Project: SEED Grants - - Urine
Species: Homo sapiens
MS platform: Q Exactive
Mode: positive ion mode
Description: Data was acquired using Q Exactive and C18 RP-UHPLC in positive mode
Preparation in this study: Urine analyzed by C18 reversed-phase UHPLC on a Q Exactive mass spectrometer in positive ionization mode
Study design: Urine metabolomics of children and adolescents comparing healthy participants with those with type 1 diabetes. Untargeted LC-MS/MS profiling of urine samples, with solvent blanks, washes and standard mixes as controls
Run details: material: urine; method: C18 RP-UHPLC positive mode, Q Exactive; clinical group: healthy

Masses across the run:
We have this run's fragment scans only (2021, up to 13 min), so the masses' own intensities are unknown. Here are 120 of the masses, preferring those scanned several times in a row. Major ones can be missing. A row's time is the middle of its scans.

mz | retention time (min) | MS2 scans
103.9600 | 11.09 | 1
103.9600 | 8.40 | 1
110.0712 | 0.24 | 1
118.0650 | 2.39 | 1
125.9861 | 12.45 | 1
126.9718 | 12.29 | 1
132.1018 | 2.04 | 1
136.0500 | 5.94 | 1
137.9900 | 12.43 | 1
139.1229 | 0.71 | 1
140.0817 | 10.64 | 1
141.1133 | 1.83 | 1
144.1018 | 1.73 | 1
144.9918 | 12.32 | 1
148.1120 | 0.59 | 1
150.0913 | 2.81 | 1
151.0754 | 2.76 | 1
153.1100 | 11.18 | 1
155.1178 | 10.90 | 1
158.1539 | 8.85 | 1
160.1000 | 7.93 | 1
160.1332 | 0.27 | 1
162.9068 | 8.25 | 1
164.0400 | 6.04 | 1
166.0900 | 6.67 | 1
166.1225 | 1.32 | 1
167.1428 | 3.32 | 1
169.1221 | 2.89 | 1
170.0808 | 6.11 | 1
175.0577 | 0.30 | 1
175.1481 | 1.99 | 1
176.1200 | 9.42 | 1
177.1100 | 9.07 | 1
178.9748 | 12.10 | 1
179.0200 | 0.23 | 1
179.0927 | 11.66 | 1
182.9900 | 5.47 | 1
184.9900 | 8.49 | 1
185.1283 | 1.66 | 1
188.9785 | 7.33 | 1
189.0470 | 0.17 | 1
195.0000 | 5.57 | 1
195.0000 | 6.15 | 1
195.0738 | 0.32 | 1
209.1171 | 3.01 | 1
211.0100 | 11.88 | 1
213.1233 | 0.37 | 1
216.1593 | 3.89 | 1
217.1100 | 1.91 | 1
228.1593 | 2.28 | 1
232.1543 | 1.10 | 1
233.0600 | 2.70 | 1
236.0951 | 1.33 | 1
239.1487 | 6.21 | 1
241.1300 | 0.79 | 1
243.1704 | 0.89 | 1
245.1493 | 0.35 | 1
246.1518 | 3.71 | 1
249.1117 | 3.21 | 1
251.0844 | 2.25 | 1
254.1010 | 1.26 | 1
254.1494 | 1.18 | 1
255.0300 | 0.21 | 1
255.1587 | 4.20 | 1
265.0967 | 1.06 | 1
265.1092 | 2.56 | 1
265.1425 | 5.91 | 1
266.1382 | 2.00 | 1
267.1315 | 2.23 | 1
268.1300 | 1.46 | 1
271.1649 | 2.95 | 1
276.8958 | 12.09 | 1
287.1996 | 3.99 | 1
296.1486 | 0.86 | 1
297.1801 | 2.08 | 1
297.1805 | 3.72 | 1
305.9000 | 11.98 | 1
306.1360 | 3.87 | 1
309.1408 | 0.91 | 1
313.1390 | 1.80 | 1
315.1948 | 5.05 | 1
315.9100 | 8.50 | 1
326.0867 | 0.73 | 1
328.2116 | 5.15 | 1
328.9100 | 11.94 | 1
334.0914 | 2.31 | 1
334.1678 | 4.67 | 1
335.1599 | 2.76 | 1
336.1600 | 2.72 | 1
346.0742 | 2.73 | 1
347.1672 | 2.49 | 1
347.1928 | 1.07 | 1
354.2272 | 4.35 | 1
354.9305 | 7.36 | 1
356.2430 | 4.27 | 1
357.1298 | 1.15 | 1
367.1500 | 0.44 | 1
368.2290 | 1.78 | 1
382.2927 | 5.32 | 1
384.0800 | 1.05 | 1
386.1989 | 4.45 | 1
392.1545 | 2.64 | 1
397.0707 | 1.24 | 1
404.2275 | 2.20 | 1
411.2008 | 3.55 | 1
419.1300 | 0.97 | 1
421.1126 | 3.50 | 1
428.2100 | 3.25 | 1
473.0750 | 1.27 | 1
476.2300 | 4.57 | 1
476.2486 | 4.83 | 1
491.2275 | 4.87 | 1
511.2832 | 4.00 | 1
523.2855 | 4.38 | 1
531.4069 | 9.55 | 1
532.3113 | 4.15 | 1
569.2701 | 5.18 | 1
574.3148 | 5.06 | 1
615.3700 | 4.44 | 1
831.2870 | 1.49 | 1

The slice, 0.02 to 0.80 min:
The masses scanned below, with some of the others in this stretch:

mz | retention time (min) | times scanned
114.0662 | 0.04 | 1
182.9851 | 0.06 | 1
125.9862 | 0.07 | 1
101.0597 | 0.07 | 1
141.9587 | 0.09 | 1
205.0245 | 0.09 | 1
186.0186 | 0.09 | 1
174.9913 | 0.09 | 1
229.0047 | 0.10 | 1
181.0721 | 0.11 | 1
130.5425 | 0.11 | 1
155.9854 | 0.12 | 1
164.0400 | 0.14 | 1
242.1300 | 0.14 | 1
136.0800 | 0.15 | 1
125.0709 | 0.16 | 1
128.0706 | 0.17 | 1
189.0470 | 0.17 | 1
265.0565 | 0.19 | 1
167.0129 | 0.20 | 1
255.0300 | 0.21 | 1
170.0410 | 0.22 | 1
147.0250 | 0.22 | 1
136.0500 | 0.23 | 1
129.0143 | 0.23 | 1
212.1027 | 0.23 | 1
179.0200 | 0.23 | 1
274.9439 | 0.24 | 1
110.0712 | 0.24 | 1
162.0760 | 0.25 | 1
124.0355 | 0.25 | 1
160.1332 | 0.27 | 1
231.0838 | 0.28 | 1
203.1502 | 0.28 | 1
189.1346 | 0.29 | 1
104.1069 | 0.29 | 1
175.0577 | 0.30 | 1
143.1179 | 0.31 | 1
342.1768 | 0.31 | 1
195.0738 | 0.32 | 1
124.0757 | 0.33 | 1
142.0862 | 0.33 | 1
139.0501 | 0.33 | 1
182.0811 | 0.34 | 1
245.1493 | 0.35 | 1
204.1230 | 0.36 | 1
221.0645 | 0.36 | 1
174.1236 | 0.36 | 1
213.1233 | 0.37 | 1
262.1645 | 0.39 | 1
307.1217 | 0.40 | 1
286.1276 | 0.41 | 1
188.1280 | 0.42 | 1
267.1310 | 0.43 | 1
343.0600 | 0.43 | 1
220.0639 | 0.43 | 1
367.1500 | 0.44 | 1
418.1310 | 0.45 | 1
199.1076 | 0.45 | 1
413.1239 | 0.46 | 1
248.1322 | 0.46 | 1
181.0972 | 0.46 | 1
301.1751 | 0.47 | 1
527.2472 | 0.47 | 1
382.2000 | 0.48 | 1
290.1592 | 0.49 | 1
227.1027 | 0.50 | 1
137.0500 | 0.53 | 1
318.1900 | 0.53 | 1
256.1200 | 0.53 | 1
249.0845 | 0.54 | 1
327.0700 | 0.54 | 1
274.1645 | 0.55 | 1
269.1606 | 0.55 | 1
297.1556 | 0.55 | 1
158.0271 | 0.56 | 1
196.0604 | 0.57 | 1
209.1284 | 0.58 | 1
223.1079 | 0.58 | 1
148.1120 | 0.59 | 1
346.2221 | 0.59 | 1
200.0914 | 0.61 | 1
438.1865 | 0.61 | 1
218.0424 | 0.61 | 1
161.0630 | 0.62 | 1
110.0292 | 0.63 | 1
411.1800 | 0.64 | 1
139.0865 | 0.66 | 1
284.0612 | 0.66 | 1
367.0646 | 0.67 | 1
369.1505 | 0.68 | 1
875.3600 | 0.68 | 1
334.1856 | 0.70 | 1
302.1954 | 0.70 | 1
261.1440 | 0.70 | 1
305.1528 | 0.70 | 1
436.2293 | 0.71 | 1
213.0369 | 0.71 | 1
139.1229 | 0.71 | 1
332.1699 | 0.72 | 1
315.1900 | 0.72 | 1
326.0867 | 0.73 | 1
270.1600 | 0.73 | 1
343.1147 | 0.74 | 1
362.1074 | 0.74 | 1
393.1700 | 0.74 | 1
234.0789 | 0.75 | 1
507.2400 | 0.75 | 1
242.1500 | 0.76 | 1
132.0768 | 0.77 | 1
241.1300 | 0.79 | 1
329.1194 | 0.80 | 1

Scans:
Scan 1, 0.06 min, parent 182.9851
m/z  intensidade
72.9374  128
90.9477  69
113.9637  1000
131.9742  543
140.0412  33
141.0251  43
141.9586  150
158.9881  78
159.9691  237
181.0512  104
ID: Likely inorganic or metal-containing ion.

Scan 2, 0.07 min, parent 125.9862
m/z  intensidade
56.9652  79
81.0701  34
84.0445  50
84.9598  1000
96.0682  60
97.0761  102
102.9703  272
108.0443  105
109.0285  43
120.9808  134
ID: Probably not a sample metabolite as such: calcium adduct ion, CaC3H4NO2+.

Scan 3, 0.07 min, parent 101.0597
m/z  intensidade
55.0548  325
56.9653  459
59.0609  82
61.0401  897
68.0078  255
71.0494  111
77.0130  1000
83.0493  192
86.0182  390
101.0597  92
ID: Ion C5H9O2+, likely [M+H]+ of C5H8O2; structure open. Some main peaks are unassigned, so the spectrum may be mixed.

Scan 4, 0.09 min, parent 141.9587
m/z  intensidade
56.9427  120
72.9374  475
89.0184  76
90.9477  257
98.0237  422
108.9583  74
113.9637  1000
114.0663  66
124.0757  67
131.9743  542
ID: Probably not a sample metabolite as such: iron adduct ion, FeC3H4NO2+.

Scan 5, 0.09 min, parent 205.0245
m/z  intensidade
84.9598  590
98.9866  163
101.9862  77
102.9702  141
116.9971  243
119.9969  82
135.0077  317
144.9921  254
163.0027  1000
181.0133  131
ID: Probably not a sample metabolite as such: calcium adduct ion, CaC3H9N4O4+.

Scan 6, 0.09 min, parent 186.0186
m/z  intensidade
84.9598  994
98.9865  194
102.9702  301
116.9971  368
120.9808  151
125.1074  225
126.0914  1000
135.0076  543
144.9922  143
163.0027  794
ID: No confident formula. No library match.

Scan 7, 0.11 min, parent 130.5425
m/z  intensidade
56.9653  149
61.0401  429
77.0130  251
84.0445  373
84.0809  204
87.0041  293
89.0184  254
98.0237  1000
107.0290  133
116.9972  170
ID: No confident formula. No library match.

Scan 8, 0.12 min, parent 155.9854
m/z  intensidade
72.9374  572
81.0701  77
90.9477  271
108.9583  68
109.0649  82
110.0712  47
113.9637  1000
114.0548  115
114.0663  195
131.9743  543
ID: Probably not a sample metabolite as such: iron adduct ion, FeC3H6N3O+.

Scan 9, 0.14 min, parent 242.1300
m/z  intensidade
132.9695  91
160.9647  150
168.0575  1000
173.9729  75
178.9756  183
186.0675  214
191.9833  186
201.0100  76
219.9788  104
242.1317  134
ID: Likely threo-Dihydrobupropion, CC(NC(C)(C)C)C(O)c1cccc(Cl)c1 or a close isomer (C13H20ClNO, [M+H]+). Class: Benzene and substituted derivatives.
Ranked candidates for C13H20ClNO [M+H]+:
  0.37 threo-Dihydrobupropion, CC(NC(C)(C)C)C(O)c1cccc(Cl)c1
  0.63 not listed
Annotated peaks:
  m/z 168.0575 C9H11ClN+
  m/z 186.0675 C9H13ClNO+
  m/z 242.1317 precursor

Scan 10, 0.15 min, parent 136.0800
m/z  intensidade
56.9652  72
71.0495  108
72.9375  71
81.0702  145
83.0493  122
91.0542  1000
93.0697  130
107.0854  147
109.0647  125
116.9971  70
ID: No confident formula. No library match.

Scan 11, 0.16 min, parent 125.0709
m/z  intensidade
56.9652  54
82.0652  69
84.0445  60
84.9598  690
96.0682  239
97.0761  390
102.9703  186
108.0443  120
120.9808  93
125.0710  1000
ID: Ion C6H9N2O+, likely [M+H]+ of C6H8N2O; structure open.

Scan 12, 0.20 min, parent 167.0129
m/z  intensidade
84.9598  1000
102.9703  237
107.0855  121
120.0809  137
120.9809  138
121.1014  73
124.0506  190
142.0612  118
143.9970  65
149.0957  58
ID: Likely inorganic or metal-containing ion. A better scan would help confirm this.

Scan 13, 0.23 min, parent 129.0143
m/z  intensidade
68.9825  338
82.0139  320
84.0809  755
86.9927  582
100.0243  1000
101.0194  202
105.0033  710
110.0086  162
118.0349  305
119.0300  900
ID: Probably not a sample metabolite as such: magnesium adduct ion, MgC2H5N2O3+.

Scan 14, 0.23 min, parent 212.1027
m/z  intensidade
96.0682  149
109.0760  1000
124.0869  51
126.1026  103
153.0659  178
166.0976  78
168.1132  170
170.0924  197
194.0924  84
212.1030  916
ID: Likely N-Acetyl-3-methylhistidine, CC(=O)NC(Cc1cncn1C)C(=O)O (C9H13N3O3, [M+H]+). Class: Carboxylic acids and derivatives.
Ranked candidates for C9H13N3O3 [M+H]+:
  0.71 N-Acetyl-3-methylhistidine, CC(=O)NC(Cc1cncn1C)C(=O)O
  0.07 N-Acetyl-1-methyl-histidine, CC(=O)NC(Cc1cn(C)cn1)C(=O)O
  0.22 not listed
Annotated peaks:
  m/z 109.0760 C6H9N2+
  m/z 124.0869 C6H10N3+
  m/z 126.1026 C6H12N3+
  m/z 153.0659 C7H9N2O2+ (*C(Cc1cncn1C)C(=O)O)
  m/z 166.0976 C8H12N3O+
  m/z 168.1132 C8H14N3O+
  m/z 170.0924 C7H12N3O2+
  m/z 194.0924 C9H12N3O2+
  m/z 212.1030 precursor

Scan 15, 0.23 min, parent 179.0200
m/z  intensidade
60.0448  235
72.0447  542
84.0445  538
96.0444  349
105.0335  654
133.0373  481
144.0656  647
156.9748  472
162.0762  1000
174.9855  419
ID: Low-mass fragments fit 96.0444 C5H6NO+, 84.0445 C4H6NO+, 72.0447 C3H6NO+. No confident formula. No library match.

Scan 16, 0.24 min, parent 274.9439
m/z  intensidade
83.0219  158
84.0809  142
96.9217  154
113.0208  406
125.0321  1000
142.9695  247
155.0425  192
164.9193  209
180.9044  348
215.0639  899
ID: No confident formula. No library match.

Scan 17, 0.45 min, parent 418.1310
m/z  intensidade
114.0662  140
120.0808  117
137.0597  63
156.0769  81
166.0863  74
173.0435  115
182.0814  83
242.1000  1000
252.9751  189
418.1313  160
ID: Ion C15H25NNaO11+, likely [M+Na]+ of C15H25NO11; structure open.
Annotated peaks:
  m/z 120.0808 C8H10N+
  m/z 137.0597 C8H9O2+
  m/z 166.0863 C9H12NO2+
  m/z 173.0435 C7H9O5+
  m/z 182.0814 C9H12NO3+
  m/z 242.1000 C9H17NNaO5+
  m/z 418.1313 precursor

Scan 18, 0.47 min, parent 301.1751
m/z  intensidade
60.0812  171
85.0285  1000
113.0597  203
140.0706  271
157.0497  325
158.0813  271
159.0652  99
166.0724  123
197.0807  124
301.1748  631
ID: Ion formula probably C14H25N2O5+.
Annotated peaks:
  m/z 60.0812 C3H10N+
  m/z 85.0285 C4H5O2+
  m/z 113.0597 C6H9O2+
  m/z 140.0706 C7H10NO2+
  m/z 157.0497 C7H9O4+
  m/z 158.0813 C7H12NO3+
  m/z 159.0652 C7H11O4+
  m/z 197.0807 C10H13O4+
  m/z 301.1748 precursor

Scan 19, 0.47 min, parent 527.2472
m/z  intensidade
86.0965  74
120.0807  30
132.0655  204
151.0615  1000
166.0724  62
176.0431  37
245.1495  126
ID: Low-mass fragments fit 151.0615 C6H7N4O+, 132.0655 C5H10NO3+, 86.0965 C5H12N+. No confident formula. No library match.

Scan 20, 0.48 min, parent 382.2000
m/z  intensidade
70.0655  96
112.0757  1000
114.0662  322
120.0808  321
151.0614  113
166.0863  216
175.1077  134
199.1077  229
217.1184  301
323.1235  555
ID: Low-mass fragments fit 151.0614 C6H7N4O+, 120.0808 C8H10N+, 114.0662 C4H8N3O+, 112.0757 C6H10NO+, 70.0655 C4H8N+. No confident formula. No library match.

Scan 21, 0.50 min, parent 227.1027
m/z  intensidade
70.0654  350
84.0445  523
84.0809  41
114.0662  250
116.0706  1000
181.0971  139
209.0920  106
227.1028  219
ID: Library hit: PyroGlu-Pro; C10H14N2O4; [M+H]+; O=C1CCC(C(=O)N2CCCC2C(=O)O)N1. No standard was run, so an isomer is possible.
Annotated peaks:
  m/z 70.0654 C4H8N+ pyrrolinium (proline/pyrrolidine immonium)
  m/z 84.0445 C4H6NO+ (*C1CCC(=O)N1)
  m/z 84.0809 C5H10N+
  m/z 116.0706 C5H10NO2+
  m/z 181.0971 C9H13N2O2+
  m/z 209.0920 C10H13N2O3+
  m/z 227.1028 precursor

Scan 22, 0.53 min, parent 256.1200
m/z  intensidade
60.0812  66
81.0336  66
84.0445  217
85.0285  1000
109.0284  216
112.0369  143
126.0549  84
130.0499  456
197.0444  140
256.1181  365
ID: Ion C12H18NO5+, likely [M+H]+ of C12H17NO5; structure open.
Ranked candidates for C12H17NO5 [M+H]+:
  0.18 2-furoylcarnitine, C[N+](C)(C)CC(CC(=O)[O-])OC(=O)c1ccco1
  0.82 not listed
Annotated peaks:
  m/z 60.0812 C3H10N+
  m/z 81.0336 C5H5O+
  m/z 84.0445 C4H6NO+
  m/z 85.0285 C4H5O2+
  m/z 109.0284 C6H5O2+
  m/z 126.0549 C6H8NO2+
  m/z 130.0499 C5H8NO3+
  m/z 197.0444 C9H9O5+
  m/z 256.1181 precursor

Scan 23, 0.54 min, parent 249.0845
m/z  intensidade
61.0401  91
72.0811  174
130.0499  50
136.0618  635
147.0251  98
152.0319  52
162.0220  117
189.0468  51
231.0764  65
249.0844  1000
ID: Elutes with scan 21, and together they fit one molecule, C10H14N2O4, as [M+H]+ there and [M+Na]+ here. So this ion is probably C10H14N2NaO4+.

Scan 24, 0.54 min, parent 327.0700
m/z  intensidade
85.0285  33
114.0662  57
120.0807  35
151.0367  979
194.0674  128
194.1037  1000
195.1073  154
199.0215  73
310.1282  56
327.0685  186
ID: Ion C12H16NaO9+, likely [M+Na]+ of C12H16O9; structure open. Some main peaks are unassigned, so the spectrum may be mixed.

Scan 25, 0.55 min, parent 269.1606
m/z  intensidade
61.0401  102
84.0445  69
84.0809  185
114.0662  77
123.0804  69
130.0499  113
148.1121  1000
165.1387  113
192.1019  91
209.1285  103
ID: Candidate ion formulas, none certain: C12H21N4O3+ 0.54. Top candidate: [M+H]+ of C12H20N4O3. Assuming C12H21N4O3+: fragments: 209.1285 C11H17N2O2+, 192.1019 C11H14NO2+, 165.1387 C10H17N2+, 148.1121 C10H14N+, 130.0499 C5H8NO3+, 123.0804 C8H11O+, 114.0662 C4H8N3O+, 84.0809 C5H10N+, 84.0445 C4H6NO+. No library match.

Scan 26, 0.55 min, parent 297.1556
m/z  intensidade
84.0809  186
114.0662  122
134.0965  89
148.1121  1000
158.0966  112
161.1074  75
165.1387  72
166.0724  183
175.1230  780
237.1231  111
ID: Low-mass fragments fit 165.1387 C10H17N2+, 161.1074 C10H13N2+, 158.0966 C11H12N+, 148.1121 C10H14N+, 134.0965 C9H12N+, 114.0662 C4H8N3O+, 84.0809 C5H10N+. Candidate ion formulas, none certain: C13H21N4O4+ 0.35. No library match.

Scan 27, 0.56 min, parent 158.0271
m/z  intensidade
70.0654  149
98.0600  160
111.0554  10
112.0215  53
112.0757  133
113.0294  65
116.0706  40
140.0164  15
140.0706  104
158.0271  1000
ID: Ion formula probably C6H8NO2S+.
Ranked candidates for C6H7NO2S [M+H]+:
  0.21 Cc1ncsc1CC(=O)O
  0.79 not listed
Annotated peaks:
  m/z 70.0654 C4H8N+
  m/z 98.0600 C5H8NO+
  m/z 112.0215 C5H6NS+
  m/z 140.0164 C6H6NOS+
  m/z 158.0271 precursor

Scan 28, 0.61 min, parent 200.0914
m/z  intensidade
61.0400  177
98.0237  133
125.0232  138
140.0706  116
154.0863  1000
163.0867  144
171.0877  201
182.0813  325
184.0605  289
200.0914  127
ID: Ion formula C9H14NO4+; adduct and structure open. A better scan would help confirm this.
Annotated peaks:
  m/z 98.0237 C4H4NO2+
  m/z 125.0232 C6H5O3+
  m/z 140.0706 C7H10NO2+
  m/z 154.0863 C8H12NO2+
  m/z 182.0813 C9H12NO3+
  m/z 184.0605 C8H10NO4+
  m/z 200.0914 precursor

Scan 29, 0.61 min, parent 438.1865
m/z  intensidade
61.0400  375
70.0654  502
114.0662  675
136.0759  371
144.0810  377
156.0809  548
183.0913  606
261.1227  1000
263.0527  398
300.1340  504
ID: Low-mass fragments fit 156.0809 C11H10N+, 144.0810 C10H10N+, 136.0759 C8H10NO+, 114.0662 C4H8N3O+, 70.0654 C4H8N+. Candidate ion formulas, none certain: C20H28N3O8+ 0.39. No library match.

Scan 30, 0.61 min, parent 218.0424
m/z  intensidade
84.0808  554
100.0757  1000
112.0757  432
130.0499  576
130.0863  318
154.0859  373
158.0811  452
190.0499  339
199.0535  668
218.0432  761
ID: Ion formula C9H9NNaO4+; adduct and structure open. This ion alone may not settle the call. Some main peaks are unassigned, so the spectrum may be mixed.

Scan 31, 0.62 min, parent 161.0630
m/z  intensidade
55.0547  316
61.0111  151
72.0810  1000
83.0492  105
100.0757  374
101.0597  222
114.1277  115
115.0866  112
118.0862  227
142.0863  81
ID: Ion formula probably C7H13O2S+. This ion alone may not settle the call. Some main peaks are unassigned, so the spectrum may be mixed.

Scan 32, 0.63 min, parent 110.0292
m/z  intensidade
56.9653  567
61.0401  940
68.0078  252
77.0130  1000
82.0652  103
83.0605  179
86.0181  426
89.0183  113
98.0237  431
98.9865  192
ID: No confident formula. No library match.

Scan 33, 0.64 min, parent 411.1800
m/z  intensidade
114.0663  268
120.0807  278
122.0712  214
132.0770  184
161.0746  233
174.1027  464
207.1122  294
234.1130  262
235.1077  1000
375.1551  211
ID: Low-mass fragments fit 122.0712 C6H8N3+, 120.0807 C8H10N+, 114.0663 C4H8N3O+. No confident formula. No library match.

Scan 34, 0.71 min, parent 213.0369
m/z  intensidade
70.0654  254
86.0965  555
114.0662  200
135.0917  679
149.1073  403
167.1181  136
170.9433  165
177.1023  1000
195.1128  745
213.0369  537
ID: No confident formula. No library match.

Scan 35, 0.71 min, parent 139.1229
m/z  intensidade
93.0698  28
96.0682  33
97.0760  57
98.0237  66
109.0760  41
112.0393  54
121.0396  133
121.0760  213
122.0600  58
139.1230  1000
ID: Ion formula probably C8H15N2+. This spectrum alone may not be enough to confirm it.

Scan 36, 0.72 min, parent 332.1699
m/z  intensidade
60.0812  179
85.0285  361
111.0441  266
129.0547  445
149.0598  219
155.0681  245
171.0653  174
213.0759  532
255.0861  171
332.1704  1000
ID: Ion C15H26NO7+, likely [M+H]+ of C15H25NO7; structure open.
Annotated peaks:
  m/z 60.0812 C3H10N+
  m/z 85.0285 C4H5O2+
  m/z 111.0441 C6H7O2+
  m/z 129.0547 C6H9O3+
  m/z 149.0598 C9H9O2+
  m/z 171.0653 C8H11O4+
  m/z 213.0759 C10H13O5+
  m/z 255.0861 C12H15O6+
  m/z 332.1704 precursor

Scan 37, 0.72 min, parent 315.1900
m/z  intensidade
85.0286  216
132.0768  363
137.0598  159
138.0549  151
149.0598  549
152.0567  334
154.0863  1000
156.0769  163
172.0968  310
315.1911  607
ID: Low-mass fragments fit 172.0968 C8H14NO3+, 154.0863 C8H12NO2+, 138.0549 C7H8NO2+, 85.0286 C4H5O2+. No confident formula. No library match.

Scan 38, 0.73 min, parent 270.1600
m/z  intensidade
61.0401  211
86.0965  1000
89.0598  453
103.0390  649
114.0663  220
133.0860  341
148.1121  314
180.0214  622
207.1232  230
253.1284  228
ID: Low-mass fragments fit 148.1121 C10H14N+, 114.0663 C4H8N3O+, 86.0965 C5H12N+. No confident formula. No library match.

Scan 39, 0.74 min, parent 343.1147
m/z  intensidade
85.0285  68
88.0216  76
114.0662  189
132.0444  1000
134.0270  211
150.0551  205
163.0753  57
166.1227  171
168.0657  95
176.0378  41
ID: Ion C14H19N2O8+, likely [M+NH4]+ of C14H15NO8; structure open. Class: Organooxygen compounds.
Ranked candidates for C14H15NO8 [M+NH4]+:
  0.15 O=C1Nc2ccccc2C1OC1OC(C(=O)O)C(O)C(O)C1O (in silico)
  0.85 not listed
Annotated peaks:
  m/z 85.0285 C4H5O2+
  m/z 132.0444 C8H6NO+
  m/z 150.0551 C8H8NO2+
  m/z 163.0753 C10H11O2+
  m/z 166.1227 C10H16NO+
  m/z 168.0657 C8H10NO3+

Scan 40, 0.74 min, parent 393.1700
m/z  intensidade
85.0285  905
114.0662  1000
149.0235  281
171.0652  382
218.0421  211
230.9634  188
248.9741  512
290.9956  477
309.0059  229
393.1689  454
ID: Low-mass fragments fit 114.0662 C4H8N3O+, 85.0285 C4H5O2+. No confident formula. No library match.

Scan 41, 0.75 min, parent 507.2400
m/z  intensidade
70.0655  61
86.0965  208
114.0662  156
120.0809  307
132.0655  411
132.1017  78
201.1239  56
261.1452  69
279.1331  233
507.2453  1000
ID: Low-mass fragments fit 132.0655 C5H10NO3+, 120.0809 C8H10N+, 114.0662 C4H8N3O+, 86.0965 C5H12N+, 70.0655 C4H8N+. Candidate ion formulas, none certain: C19H35N6O10+ 0.16. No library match.

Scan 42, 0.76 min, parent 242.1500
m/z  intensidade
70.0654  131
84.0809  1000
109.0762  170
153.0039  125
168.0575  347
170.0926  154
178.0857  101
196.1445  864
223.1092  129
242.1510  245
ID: Ion C11H20N3O3+, likely [M+H]+ of C11H19N3O3; structure open.
Ranked candidates for C11H19N3O3 [M+H]+:
  0.33 N6-[(2R)-3,4-Dihydro-2H-pyrrol-2-ylcarbonyl]-lysine, NC(CCCCNC(=O)C1CCC=N1)C(=O)O
  0.05 2-amino-6-[[(2S)-2-aminopent-4-ynoyl]amino]hexanoic acid, C#CCC(N)C(=O)NCCCCC(N)C(=O)O
  0.62 not listed
Annotated peaks:
  m/z 70.0654 C4H8N+
  m/z 84.0809 C5H10N+
  m/z 109.0762 C6H9N2+
  m/z 170.0926 C7H12N3O2+
  m/z 178.0857 C10H12NO2+
  m/z 196.1445 C10H18N3O+
  m/z 242.1510 precursor

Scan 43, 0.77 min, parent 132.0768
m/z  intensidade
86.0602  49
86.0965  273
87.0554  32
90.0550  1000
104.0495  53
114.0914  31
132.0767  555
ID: Tentatively Creatine, CN(CC(=O)O)C(=N)N (C4H9N3O2, [M+H]+). Class: Carboxylic acids and derivatives.
Ranked candidates for C4H9N3O2 [M+H]+:
  0.66 Creatine, CN(CC(=O)O)C(=N)N
  0.34 not listed
Annotated peaks:
  m/z 90.0550 C3H8NO2+
  m/z 132.0767 precursor

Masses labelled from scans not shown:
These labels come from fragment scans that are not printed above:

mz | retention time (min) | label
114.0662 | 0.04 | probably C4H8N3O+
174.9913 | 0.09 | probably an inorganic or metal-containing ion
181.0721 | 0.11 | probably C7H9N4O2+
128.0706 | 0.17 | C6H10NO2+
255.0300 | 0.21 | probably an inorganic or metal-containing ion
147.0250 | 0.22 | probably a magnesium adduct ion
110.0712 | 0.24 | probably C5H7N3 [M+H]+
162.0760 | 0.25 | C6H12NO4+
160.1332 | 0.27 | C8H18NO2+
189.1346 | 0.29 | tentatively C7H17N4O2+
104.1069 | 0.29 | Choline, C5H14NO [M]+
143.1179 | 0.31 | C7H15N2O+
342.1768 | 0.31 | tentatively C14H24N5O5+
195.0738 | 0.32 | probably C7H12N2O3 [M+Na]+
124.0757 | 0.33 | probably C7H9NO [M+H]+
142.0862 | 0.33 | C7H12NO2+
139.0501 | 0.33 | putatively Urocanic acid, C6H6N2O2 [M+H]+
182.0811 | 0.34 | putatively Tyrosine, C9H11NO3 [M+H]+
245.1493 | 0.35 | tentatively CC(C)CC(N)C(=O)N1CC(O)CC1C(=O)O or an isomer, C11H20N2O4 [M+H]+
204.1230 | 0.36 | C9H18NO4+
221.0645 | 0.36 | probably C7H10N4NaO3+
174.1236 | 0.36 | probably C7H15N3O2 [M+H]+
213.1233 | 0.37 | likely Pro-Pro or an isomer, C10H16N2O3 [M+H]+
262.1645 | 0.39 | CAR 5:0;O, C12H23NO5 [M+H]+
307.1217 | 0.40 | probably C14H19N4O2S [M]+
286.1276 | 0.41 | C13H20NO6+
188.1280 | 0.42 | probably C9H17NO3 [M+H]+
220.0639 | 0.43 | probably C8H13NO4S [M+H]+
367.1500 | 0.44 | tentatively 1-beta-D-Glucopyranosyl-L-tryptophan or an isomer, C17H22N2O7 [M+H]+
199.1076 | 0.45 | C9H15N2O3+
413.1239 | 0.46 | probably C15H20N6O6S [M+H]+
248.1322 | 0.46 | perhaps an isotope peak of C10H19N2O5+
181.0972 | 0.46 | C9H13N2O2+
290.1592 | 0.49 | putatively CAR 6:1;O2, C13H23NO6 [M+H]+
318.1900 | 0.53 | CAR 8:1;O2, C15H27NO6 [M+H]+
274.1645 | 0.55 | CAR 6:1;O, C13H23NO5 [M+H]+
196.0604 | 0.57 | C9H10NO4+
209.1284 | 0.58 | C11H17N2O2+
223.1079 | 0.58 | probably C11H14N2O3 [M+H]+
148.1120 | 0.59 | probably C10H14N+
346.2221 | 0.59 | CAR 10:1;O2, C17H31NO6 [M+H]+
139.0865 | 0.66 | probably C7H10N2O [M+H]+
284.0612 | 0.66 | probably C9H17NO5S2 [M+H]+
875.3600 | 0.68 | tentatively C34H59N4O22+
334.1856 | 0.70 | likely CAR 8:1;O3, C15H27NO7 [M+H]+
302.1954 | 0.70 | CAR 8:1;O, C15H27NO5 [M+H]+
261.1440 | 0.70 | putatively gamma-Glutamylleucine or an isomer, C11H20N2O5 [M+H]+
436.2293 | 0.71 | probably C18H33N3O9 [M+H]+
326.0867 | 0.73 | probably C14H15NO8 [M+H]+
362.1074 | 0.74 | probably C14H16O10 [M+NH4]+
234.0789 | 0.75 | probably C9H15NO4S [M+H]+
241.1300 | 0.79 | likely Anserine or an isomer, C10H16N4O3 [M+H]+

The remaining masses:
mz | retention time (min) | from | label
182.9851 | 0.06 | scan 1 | probably an inorganic or metal-containing ion
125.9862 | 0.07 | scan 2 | probably a calcium adduct ion
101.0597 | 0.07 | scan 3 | probably C5H8O2 [M+H]+ (the spectrum may be mixed)
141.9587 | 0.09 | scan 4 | probably an iron adduct ion
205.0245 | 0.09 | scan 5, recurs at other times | probably a calcium adduct ion (perhaps background, or a peak's tail)
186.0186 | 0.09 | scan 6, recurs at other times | unlabelled (perhaps background, or a peak's tail)
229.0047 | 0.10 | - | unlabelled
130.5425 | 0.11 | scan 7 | unlabelled
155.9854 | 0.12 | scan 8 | probably an iron adduct ion
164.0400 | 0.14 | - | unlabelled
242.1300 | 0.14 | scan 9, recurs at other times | likely threo-Dihydrobupropion or an isomer, C13H20ClNO [M+H]+ (perhaps background, or a peak's tail)
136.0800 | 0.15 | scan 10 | unlabelled
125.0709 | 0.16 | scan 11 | probably C6H8N2O [M+H]+
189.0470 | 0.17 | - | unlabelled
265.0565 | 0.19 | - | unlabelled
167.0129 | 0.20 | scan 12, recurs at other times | probably an inorganic or metal-containing ion (perhaps background, or a peak's tail)
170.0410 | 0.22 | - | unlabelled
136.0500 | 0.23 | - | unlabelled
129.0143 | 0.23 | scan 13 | probably a magnesium adduct ion
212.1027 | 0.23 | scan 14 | likely N-Acetyl-3-methylhistidine, C9H13N3O3 [M+H]+
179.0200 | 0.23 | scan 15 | unlabelled
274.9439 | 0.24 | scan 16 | unlabelled
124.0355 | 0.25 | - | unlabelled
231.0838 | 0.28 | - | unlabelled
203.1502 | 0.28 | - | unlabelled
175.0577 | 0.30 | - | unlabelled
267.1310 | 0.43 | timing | probably [M+Na]+ of the molecule that gives 245.1493 (tentatively CC(C)CC(N)C(=O)N1CC(O)CC1C(=O)O or an isomer)
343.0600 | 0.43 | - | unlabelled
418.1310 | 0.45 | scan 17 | probably C15H25NO11 [M+Na]+
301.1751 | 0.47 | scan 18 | tentatively C14H25N2O5+
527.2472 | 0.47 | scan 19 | unlabelled
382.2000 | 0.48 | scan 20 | unlabelled
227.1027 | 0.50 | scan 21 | putatively PyroGlu-Pro, C10H14N2O4 [M+H]+
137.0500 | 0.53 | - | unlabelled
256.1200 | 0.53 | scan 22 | probably C12H17NO5 [M+H]+
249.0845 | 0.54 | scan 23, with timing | probably [M+Na]+ of the molecule that gives 227.1027 (putatively PyroGlu-Pro)
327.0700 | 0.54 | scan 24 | probably C12H16O9 [M+Na]+ (the spectrum may be mixed)
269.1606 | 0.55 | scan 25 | unlabelled
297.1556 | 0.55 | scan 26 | unlabelled
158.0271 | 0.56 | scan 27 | tentatively C6H8NO2S+
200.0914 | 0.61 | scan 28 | probably C9H14NO4+
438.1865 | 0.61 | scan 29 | unlabelled
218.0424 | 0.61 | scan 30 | probably C9H9NNaO4+ (the spectrum may be mixed)
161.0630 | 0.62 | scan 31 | tentatively C7H13O2S+ (the spectrum may be mixed)
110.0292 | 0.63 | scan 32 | unlabelled
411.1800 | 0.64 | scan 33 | unlabelled
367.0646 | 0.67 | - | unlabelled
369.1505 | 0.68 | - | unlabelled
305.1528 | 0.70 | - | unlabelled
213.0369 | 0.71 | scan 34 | unlabelled
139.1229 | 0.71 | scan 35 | tentatively C8H15N2+
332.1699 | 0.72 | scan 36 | probably C15H25NO7 [M+H]+
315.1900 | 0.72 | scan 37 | unlabelled
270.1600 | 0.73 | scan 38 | unlabelled
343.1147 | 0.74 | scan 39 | probably C14H15NO8 [M+NH4]+
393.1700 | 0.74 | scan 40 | unlabelled
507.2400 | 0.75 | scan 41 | unlabelled
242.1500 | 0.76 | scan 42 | probably C11H19N3O3 [M+H]+
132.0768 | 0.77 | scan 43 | tentatively Creatine, C4H9N3O2 [M+H]+
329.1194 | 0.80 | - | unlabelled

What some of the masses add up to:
- At 0.35 min, 2 masses probably come from one molecule, tentatively CC(C)CC(N)C(=O)N1CC(O)CC1C(=O)O or an isomer (C11H20N2O4): 245.1493 [M+H]+ and 267.1310 [M+Na]+.
- At 0.50 min, 2 masses probably come from one molecule, putatively PyroGlu-Pro (C10H14N2O4): 227.1027 [M+H]+ and 249.0845 [M+Na]+.